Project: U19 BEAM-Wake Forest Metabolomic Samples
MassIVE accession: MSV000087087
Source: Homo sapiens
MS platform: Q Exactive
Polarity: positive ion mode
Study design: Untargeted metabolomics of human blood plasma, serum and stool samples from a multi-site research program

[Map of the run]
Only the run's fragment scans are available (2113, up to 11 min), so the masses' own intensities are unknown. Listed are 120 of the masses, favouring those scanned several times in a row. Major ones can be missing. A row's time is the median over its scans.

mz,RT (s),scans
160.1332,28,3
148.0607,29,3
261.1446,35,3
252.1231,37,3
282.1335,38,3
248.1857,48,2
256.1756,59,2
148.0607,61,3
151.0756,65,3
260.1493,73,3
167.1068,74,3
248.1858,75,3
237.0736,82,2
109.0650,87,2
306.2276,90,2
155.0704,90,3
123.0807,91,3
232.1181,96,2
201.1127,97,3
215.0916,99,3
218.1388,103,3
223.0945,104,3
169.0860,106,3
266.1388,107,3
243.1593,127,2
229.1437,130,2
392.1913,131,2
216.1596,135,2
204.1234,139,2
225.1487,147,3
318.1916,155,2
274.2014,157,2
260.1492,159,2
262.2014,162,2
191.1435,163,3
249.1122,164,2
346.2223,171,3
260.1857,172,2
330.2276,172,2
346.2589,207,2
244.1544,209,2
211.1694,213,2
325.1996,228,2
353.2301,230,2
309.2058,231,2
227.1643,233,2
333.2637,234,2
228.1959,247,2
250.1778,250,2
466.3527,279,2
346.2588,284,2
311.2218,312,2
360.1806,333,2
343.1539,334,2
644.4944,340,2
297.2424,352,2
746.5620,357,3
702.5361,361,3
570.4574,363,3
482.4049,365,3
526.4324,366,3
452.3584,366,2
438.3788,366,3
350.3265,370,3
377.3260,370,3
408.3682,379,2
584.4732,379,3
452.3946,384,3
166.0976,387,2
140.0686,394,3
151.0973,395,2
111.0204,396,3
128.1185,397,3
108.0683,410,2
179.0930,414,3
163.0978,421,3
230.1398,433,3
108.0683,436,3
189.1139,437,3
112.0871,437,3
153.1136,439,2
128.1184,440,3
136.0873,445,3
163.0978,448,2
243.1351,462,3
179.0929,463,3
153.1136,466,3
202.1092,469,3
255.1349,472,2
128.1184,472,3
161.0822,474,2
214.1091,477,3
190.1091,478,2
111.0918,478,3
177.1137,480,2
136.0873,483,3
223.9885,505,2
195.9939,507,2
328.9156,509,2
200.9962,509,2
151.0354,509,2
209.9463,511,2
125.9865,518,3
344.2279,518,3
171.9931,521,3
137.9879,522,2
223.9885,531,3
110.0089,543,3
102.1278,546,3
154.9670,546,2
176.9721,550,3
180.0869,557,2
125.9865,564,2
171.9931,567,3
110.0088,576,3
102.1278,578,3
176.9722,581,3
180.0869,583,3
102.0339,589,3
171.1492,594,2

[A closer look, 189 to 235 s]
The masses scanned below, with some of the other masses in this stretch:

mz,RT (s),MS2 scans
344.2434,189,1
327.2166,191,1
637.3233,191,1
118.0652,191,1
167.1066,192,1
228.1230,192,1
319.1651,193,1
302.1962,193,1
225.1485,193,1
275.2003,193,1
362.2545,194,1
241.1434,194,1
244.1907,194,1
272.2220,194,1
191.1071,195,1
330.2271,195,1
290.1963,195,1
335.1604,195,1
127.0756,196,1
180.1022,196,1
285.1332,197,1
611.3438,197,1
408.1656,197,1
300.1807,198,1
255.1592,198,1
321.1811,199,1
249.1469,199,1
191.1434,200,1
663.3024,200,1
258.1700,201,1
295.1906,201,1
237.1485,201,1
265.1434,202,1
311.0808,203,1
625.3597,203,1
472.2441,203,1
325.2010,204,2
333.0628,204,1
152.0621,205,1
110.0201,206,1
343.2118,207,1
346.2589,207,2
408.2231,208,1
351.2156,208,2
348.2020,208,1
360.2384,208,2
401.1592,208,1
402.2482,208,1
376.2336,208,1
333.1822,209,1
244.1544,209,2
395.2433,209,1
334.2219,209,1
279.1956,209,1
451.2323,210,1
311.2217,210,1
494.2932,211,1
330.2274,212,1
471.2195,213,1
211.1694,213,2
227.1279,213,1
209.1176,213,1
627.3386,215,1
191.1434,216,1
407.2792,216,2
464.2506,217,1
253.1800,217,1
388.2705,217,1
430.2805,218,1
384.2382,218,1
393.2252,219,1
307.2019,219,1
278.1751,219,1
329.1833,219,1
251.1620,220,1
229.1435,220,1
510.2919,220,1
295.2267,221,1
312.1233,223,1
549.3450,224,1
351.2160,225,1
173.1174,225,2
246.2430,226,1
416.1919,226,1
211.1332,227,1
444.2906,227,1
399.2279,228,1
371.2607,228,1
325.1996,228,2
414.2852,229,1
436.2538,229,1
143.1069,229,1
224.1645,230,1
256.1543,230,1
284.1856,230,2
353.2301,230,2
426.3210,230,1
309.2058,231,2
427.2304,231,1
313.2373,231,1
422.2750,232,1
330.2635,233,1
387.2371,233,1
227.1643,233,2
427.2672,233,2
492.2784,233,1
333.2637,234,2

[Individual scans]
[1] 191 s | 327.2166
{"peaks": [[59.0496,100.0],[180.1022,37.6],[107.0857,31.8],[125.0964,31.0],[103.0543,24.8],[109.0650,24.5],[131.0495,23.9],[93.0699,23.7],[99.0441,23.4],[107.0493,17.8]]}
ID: C18H31O5+; most likely C18H30O5 as [M+H]+. No structure assigned. (p = 0.83)

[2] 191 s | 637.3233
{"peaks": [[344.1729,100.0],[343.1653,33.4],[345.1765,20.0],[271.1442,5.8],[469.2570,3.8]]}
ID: C34H45N4O8+; most likely C17H22N2O4 as [2M+H]+. No structure assigned. This ion alone may not settle the call. (p = 0.77)

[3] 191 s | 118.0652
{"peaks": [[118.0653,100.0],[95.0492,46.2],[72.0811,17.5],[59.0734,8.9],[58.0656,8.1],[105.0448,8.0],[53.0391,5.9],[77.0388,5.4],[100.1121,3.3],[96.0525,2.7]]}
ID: Composition C8H8N+; not identified further.

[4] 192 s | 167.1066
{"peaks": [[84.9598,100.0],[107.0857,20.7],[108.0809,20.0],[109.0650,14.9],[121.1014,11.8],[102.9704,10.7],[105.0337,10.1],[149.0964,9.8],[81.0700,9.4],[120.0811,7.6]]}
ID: C10H15O2+; most likely C10H14O2 as [M+H]+. No structure assigned. Much of the strong signal is not assigned to this ion.

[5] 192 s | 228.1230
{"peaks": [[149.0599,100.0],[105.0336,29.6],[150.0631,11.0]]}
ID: Likely 2-(2-Hydroxyethoxy)ethyl benzoate, O=C(OCCOCCO)c1ccccc1 (C11H14O4, [M+NH4]+). (p = 0.82). Class: Benzene and substituted derivatives.
Possible structures for C11H14O4 [M+NH4]+ (probability):
2-(2-Hydroxyethoxy)ethyl benzoate, O=C(OCCOCCO)c1ccccc1: 82%
none of these: 18%

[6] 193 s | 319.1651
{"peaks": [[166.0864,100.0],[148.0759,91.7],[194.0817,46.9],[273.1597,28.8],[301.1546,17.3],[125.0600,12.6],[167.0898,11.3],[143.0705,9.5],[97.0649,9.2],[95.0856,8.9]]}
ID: C17H23N2O4+; most likely C17H22N2O4 as [M+H]+. No structure assigned. (p = 0.90)

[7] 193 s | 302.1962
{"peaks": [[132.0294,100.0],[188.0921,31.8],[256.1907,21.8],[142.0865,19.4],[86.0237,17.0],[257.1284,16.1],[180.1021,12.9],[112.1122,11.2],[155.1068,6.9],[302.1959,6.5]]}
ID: C15H28NO5+; most likely C15H27NO5 as [M+H]+. No structure assigned. (p = 0.98) Class: Carboxylic acids and derivatives.

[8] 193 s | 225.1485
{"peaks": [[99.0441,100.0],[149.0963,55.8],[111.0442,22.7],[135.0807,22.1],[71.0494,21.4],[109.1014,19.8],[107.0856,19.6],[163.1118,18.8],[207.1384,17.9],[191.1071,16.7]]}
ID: Composition C13H21O3+; not identified further. (p = 1.00)

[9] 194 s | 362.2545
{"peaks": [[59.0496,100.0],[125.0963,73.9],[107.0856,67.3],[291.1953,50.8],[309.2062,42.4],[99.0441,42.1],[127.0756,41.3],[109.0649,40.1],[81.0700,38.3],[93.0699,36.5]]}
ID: C18H36NO6+; most likely C18H32O6 as [M+NH4]+. No structure assigned. (p = 0.99).
Possible structures for C18H32O6 [M+NH4]+ (probability):
delta14-10-PhytoF, CCC(O)C=CC1OC(C(O)CCCCCCCC(=O)O)CC1O: 6%
delta14-9-PhytoF, CCC(O)C=CC(O)C1CC(O)C(CCCCCCCC(=O)O)O1: 5%
FA 18:2+4O, CCC(O)C1CC(O)C(C=CC(O)CCCCCCCC(=O)O)O1: 4%
none of these: 85%

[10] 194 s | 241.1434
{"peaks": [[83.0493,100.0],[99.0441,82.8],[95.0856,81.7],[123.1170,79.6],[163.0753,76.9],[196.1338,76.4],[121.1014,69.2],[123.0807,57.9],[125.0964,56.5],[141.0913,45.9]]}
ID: Composition C13H21O4+; not identified further. (p = 0.93)

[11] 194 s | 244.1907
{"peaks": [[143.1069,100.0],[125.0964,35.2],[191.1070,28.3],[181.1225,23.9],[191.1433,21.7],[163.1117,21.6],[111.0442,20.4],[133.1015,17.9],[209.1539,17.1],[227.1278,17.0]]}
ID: C13H26NO3+; most likely C13H22O3 as [M+NH4]+. No structure assigned. (p = 0.95)

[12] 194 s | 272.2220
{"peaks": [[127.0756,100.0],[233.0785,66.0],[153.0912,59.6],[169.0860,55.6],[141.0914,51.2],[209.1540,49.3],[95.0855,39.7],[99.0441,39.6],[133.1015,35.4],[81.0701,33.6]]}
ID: C15H30NO3+; most likely C15H26O3 as [M+NH4]+. No structure assigned. A better scan would help confirm this. (p = 0.80)

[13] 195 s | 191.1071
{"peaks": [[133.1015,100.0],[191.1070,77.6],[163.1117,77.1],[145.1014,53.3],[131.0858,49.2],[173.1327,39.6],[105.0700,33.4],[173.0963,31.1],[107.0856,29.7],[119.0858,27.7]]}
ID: Composition C12H15O2+; not identified further. (p = 1.00)

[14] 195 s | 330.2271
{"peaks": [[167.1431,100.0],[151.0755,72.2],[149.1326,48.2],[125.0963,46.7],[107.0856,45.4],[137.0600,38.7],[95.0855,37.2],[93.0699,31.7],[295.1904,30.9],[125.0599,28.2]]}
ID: C17H32NO5+; most likely C17H28O5 as [M+NH4]+. No structure assigned. (p = 0.81)

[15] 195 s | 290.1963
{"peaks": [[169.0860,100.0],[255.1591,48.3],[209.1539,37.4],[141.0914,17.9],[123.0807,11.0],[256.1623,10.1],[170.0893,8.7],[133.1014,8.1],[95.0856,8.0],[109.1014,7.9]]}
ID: C14H28NO5+; most likely C14H24O5 as [M+NH4]+. No structure assigned. (p = 0.80)

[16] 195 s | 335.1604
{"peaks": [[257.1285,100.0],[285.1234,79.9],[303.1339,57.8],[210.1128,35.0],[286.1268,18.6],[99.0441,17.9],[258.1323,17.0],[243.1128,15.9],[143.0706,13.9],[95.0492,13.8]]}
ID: C17H23N2O5+; most likely C17H22N2O5 as [M+H]+. No structure assigned. (p = 0.83)

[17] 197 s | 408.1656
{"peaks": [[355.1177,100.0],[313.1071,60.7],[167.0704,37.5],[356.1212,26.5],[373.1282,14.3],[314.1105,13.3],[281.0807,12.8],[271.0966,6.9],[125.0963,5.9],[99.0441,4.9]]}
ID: Tentatively COc1cc(CCC(=O)O)cc(-c2cc(CCC(=O)O)cc(OC)c2O)c1O (C20H22O8, [M+NH4]+). (p = 0.60).
Possible structures for C20H22O8 [M+NH4]+ (probability):
COc1cc(CCC(=O)O)cc(-c2cc(CCC(=O)O)cc(OC)c2O)c1O: 60%
none of these: 40%

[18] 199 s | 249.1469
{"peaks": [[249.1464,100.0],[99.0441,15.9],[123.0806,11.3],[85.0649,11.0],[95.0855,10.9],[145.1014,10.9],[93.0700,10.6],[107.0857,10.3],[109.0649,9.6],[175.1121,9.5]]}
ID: Low-mass fragments fit 145.1014 C11H13+, 123.0806 C8H11O+, 99.0441 C5H7O2+, 95.0855 C7H11+, 85.0649 C5H9O+.

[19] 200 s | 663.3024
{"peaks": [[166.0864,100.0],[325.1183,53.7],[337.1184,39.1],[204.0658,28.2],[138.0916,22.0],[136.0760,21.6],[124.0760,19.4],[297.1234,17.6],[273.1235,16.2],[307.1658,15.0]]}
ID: C35H43N4O9+; most likely C35H42N4O9 as [M+H]+. No structure assigned. (p = 0.74).
Possible structures for C35H42N4O9 [M+H]+ (probability):
COC(=O)C1C(=O)c2c([nH]c(Cc3[nH]c(C=O)c(C)c3CCO)c2C)C1c1[nH]c(CC2NC(=O)C(CCO)=C2C)c(C)c1CCC(=O)O (in silico): 13%
CC(=O)CCc1c(C2c3[nH]c(Cc4[nH]c(C=O)c(C)c4CCO)c(C)c3C(=O)C2C(=O)O)[nH]c(CC2NC(=O)C(C(O)CO)=C2C)c1C: 3%
none of these: 84%

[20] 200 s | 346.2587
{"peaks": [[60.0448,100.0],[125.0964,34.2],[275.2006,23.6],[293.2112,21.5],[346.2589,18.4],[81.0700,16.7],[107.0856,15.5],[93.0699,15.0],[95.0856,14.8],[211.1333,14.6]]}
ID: Ion formula probably C18H36NO5+. A better scan would help confirm this. (p = 0.74)

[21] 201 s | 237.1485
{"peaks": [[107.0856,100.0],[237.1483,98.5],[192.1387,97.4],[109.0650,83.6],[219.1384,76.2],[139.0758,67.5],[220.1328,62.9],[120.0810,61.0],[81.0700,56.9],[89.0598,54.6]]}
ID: Precursor loses H2O to 219.1384. Low-mass fragments fit 139.0758 C8H11O2+, 109.0650 C7H9O+, 107.0856 C8H11+, 89.0598 C4H9O2+, 81.0700 C6H9+. Possible markers: 89.0598 (polyethylene glycol unit).

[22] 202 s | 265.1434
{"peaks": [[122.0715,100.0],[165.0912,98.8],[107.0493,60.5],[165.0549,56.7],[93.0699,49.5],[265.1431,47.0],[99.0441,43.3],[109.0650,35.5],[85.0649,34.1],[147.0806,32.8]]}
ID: Composition C15H21O4+; not identified further. (p = 1.00)

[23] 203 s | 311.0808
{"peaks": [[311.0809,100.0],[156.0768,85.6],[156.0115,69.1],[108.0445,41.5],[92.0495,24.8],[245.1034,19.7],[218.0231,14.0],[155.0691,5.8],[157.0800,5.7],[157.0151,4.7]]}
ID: Neutral formula C12H14N4O4S ([M+H]+); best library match Sulfadimethoxine, SMILES COc1cc(NS(=O)(=O)c2ccc(N)cc2)nc(OC)n1. The isomer Sulfadoxine (COc1ncnc(NS(=O)(=O)c2ccc(N)cc2)c1OC) fits about as well.

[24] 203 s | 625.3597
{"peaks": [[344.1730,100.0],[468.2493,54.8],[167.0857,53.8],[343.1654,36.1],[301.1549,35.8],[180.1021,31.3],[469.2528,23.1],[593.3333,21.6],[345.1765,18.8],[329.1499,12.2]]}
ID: Ion formula probably C34H49N4O7+. (p = 0.59)

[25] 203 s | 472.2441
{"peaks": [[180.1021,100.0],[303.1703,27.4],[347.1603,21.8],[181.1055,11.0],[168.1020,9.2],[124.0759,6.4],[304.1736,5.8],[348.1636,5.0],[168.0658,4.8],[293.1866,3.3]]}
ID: Ion formula probably C25H34N3O6+. A better scan would help confirm this. (p = 0.78)

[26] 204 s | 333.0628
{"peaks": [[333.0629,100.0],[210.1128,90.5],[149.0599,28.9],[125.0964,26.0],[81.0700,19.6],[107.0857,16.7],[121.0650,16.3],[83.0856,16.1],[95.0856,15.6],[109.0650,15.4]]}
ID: Elutes with scan 23, and the two masses fit one molecule, C12H14N4O4S, as [M+H]+ there and [M+Na]+ here. So this ion is probably C12H14N4NaO4S+.

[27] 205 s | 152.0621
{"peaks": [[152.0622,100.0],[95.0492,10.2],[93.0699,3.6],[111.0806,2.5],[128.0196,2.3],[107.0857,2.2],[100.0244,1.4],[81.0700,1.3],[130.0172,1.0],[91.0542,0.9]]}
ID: No confident match or formula.

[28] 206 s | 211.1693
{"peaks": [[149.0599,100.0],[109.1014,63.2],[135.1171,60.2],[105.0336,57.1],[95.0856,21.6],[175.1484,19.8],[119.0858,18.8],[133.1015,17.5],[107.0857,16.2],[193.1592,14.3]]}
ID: C13H23O2+; most likely C13H22O2 as [M+H]+. No structure assigned. (p = 0.98)

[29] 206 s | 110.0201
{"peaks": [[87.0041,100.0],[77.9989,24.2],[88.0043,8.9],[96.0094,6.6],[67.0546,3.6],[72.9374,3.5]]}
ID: Reads as inorganic or metal-containing ion. A better scan would help confirm this. (p = 0.89)

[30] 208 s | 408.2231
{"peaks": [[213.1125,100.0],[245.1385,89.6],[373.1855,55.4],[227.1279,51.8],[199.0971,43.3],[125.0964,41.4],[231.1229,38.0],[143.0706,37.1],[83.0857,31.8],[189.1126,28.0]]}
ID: Ion formula probably C18H34NO9+.

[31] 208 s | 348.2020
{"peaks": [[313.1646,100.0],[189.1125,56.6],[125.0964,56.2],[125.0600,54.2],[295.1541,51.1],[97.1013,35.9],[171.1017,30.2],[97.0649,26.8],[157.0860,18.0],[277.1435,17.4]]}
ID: Ion formula probably C16H30NO7+.

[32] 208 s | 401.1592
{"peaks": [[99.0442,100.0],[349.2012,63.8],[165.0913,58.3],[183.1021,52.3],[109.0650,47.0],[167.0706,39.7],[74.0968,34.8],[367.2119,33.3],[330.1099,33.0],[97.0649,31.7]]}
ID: Ion formula probably C22H25O7+. (p = 0.57)

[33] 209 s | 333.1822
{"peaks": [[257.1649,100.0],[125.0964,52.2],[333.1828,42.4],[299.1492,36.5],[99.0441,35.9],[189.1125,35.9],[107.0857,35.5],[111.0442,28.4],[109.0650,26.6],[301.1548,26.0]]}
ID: C18H25N2O4+; most likely C18H24N2O4 as [M+H]+. No structure assigned. A better scan would help confirm this. (p = 0.80)

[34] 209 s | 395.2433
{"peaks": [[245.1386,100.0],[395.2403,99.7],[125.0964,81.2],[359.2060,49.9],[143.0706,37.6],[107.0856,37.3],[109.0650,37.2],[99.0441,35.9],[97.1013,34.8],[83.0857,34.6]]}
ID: Low-mass fragments fit 143.0706 C7H11O3+, 125.0964 C8H13O+, 109.0650 C7H9O+, 107.0856 C8H11+, 99.0441 C5H7O2+.

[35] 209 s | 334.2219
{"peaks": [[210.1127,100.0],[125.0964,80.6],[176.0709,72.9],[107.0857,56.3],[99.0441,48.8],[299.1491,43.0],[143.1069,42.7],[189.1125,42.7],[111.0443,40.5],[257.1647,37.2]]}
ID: Formula candidates: C16H32NO6+, score 0.26. Low-mass fragments fit 143.1069 C8H15O2+, 125.0964 C8H13O+, 111.0443 C6H7O2+, 107.0857 C8H11+, 99.0441 C5H7O2+.

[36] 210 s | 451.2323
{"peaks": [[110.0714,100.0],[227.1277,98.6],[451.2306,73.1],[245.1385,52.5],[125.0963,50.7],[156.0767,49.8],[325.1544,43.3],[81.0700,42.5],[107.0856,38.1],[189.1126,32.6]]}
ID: Low-mass fragments fit 156.0767 C6H10N3O2+, 125.0963 C8H13O+, 110.0714 C5H8N3+, 107.0856 C8H11+, 81.0700 C6H9+. Possible markers: 110.0714 (histidine immonium).

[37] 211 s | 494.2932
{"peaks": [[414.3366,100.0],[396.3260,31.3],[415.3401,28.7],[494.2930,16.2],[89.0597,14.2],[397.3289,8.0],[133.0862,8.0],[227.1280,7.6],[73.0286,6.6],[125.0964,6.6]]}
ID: C27H44NO5S+; most likely C27H43NO5S as [M+H]+. No structure assigned. (p = 0.71)

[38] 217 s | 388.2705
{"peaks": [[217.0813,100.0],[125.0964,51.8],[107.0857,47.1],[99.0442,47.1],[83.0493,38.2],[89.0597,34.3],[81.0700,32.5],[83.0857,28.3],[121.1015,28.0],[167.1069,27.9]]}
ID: Ion formula probably C20H38NO6+. (p = 0.59)

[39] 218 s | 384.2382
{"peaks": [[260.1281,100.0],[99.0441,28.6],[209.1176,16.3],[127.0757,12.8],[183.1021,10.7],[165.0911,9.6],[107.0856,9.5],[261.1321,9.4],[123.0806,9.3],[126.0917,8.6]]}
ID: Ion formula probably C20H34NO6+. Much of the strong signal is not assigned to this ion.

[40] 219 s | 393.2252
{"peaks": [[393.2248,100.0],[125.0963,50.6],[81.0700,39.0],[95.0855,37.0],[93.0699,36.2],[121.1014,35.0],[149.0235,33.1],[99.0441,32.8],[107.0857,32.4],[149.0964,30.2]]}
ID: Ion formula probably C20H34NaO6+. (p = 0.82)

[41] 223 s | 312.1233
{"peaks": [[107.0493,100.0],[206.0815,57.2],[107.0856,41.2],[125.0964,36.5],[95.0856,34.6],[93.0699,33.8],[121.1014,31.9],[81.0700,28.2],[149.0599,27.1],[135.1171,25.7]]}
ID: C18H18NO4+; most likely C18H17NO4 as [M+H]+. No structure assigned. (p = 0.88)

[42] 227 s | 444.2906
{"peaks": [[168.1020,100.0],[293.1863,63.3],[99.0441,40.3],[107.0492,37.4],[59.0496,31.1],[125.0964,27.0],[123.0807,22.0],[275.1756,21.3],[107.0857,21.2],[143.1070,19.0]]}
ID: Low-mass fragments fit 125.0964 C8H13O+, 123.0807 C8H11O+, 107.0492 C7H7O+, 99.0441 C5H7O2+, 59.0496 C3H7O+.

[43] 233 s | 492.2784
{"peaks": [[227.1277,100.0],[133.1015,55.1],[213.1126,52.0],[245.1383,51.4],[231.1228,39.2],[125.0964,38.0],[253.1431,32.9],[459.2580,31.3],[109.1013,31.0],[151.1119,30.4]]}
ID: Ion formula probably C23H42NO10+. A better scan would help confirm this. (p = 0.72)

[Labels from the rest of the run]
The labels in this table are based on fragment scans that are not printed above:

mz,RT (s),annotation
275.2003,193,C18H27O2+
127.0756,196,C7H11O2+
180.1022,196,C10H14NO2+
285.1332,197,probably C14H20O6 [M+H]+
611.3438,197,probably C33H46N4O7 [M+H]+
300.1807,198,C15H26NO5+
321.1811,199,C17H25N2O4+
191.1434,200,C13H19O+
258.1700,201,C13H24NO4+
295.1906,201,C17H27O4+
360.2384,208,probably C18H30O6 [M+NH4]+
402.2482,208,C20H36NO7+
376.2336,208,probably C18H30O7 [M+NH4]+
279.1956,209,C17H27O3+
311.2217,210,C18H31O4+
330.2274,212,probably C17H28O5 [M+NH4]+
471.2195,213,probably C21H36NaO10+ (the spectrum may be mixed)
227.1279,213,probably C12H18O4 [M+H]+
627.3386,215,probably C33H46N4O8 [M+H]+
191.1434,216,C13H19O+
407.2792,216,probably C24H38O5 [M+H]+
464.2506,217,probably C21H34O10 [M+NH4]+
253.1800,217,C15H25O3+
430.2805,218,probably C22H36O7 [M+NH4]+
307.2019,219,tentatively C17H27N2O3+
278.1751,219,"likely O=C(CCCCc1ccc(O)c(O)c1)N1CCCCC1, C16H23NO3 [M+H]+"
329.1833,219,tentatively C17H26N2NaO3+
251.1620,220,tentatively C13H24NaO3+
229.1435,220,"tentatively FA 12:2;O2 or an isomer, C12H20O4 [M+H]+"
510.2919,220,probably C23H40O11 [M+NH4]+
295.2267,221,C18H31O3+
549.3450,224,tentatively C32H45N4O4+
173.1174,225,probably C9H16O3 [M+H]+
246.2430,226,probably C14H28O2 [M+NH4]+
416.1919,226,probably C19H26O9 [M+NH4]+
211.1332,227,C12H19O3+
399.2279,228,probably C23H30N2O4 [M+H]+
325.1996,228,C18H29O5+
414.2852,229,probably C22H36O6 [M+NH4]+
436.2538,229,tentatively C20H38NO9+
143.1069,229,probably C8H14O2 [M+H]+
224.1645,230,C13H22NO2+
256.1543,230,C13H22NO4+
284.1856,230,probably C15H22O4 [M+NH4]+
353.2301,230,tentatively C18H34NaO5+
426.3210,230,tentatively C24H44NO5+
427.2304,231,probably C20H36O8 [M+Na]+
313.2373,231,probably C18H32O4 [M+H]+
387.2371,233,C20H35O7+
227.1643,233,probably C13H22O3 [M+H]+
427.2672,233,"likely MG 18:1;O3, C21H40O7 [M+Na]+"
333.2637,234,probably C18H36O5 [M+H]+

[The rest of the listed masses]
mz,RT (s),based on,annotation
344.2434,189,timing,probably [M+NH4]+ of the molecule that gives 327.2166 (C18H30O5)
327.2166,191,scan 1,probably C18H30O5 [M+H]+
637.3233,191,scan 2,probably C17H22N2O4 [2M+H]+
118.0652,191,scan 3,probably C8H8N+
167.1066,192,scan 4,probably C10H14O2 [M+H]+ (the spectrum may be mixed)
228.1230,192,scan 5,"likely 2-(2-Hydroxyethoxy)ethyl benzoate, C11H14O4 [M+NH4]+, usually a lab contaminant"
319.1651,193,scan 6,probably C17H22N2O4 [M+H]+
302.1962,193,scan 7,probably C15H27NO5 [M+H]+
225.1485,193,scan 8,C13H21O3+
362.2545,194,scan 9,probably C18H32O6 [M+NH4]+
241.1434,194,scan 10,C13H21O4+
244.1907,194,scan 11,probably C13H22O3 [M+NH4]+
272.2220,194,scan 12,probably C15H26O3 [M+NH4]+
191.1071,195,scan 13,C12H15O2+
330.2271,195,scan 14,probably C17H28O5 [M+NH4]+
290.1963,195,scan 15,probably C14H24O5 [M+NH4]+
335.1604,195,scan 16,probably C17H22N2O5 [M+H]+
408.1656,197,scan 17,"tentatively COc1cc(CCC(=O)O)cc(-c2cc(CCC(=O)O)cc(OC)c2O)c1O, C20H22O8 [M+NH4]+"
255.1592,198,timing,probably [M+H-H2O]+ of the molecule that gives 290.1963 (C14H24O5)
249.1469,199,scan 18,unassigned
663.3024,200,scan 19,probably C35H42N4O9 [M+H]+
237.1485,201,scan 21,unassigned
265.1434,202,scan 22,C15H21O4+
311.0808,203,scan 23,"putatively Sulfadimethoxine or an isomer, C12H14N4O4S [M+H]+, often an added standard"
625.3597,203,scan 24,tentatively C34H49N4O7+
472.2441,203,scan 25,tentatively C25H34N3O6+
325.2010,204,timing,probably [M+H-H2O]+ of the molecule that gives 360.2384 (C18H30O6)
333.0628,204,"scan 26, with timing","probably [M+Na]+ of the molecule that gives 311.0808 (putatively Sulfadimethoxine or an isomer), often an added standard"
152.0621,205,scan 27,unassigned
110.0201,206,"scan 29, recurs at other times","probably an inorganic or metal-containing ion (perhaps background, or a peak's tail)"
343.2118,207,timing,probably [M+H]+ of the molecule that gives 360.2384 (C18H30O6)
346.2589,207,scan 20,tentatively C18H36NO5+
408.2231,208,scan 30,tentatively C18H34NO9+
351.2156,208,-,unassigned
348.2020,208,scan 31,tentatively C16H30NO7+
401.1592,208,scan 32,tentatively C22H25O7+
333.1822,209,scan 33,probably C18H24N2O4 [M+H]+
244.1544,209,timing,probably [M+NH4]+ of the molecule that gives 227.1279 (C12H18O4)
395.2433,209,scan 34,unassigned
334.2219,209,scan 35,unassigned
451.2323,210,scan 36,unassigned
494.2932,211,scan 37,probably C27H43NO5S [M+H]+
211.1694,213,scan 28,probably C13H22O2 [M+H]+
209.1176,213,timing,probably [M+H-H2O]+ of the molecule that gives 227.1279 (C12H18O4)
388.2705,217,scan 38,tentatively C20H38NO6+
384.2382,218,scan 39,tentatively C20H34NO6+ (the spectrum may be mixed)
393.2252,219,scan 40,tentatively C20H34NaO6+
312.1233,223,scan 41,probably C18H17NO4 [M+H]+
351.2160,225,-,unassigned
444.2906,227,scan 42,unassigned
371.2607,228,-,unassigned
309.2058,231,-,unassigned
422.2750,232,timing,probably [M+NH4]+ of the molecule that gives 427.2304 (C20H36O8)
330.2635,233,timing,probably [M+NH4]+ of the molecule that gives 313.2373 (C18H32O4)
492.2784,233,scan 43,tentatively C23H42NO10+

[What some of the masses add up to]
- At 191 s, 2 masses probably come from one molecule, C18H30O5: 327.2166 [M+H]+ and 344.2434 [M+NH4]+.
- At 195 s, 2 masses probably come from one molecule, C14H24O5: 290.1963 [M+NH4]+ and 255.1592 [M+H-H2O]+.
- At 203 s, 2 masses probably come from one molecule, putatively Sulfadimethoxine or an isomer (C12H14N4O4S), often an added standard: 311.0808 [M+H]+ and 333.0628 [M+Na]+.
- At 208 s, 3 masses probably come from one molecule, C18H30O6: 360.2384 [M+NH4]+, 343.2118 [M+H]+ and 325.2010 [M+H-H2O]+.
- At 213 s, 3 masses probably come from one molecule, C12H18O4: 227.1279 [M+H]+, 244.1544 [M+NH4]+ and 209.1176 [M+H-H2O]+.
- At 231 s, 2 masses probably come from one molecule, C20H36O8: 427.2304 [M+Na]+ and 422.2750 [M+NH4]+.
- At 231 s, 2 masses probably come from one molecule, C18H32O4: 313.2373 [M+H]+ and 330.2635 [M+NH4]+.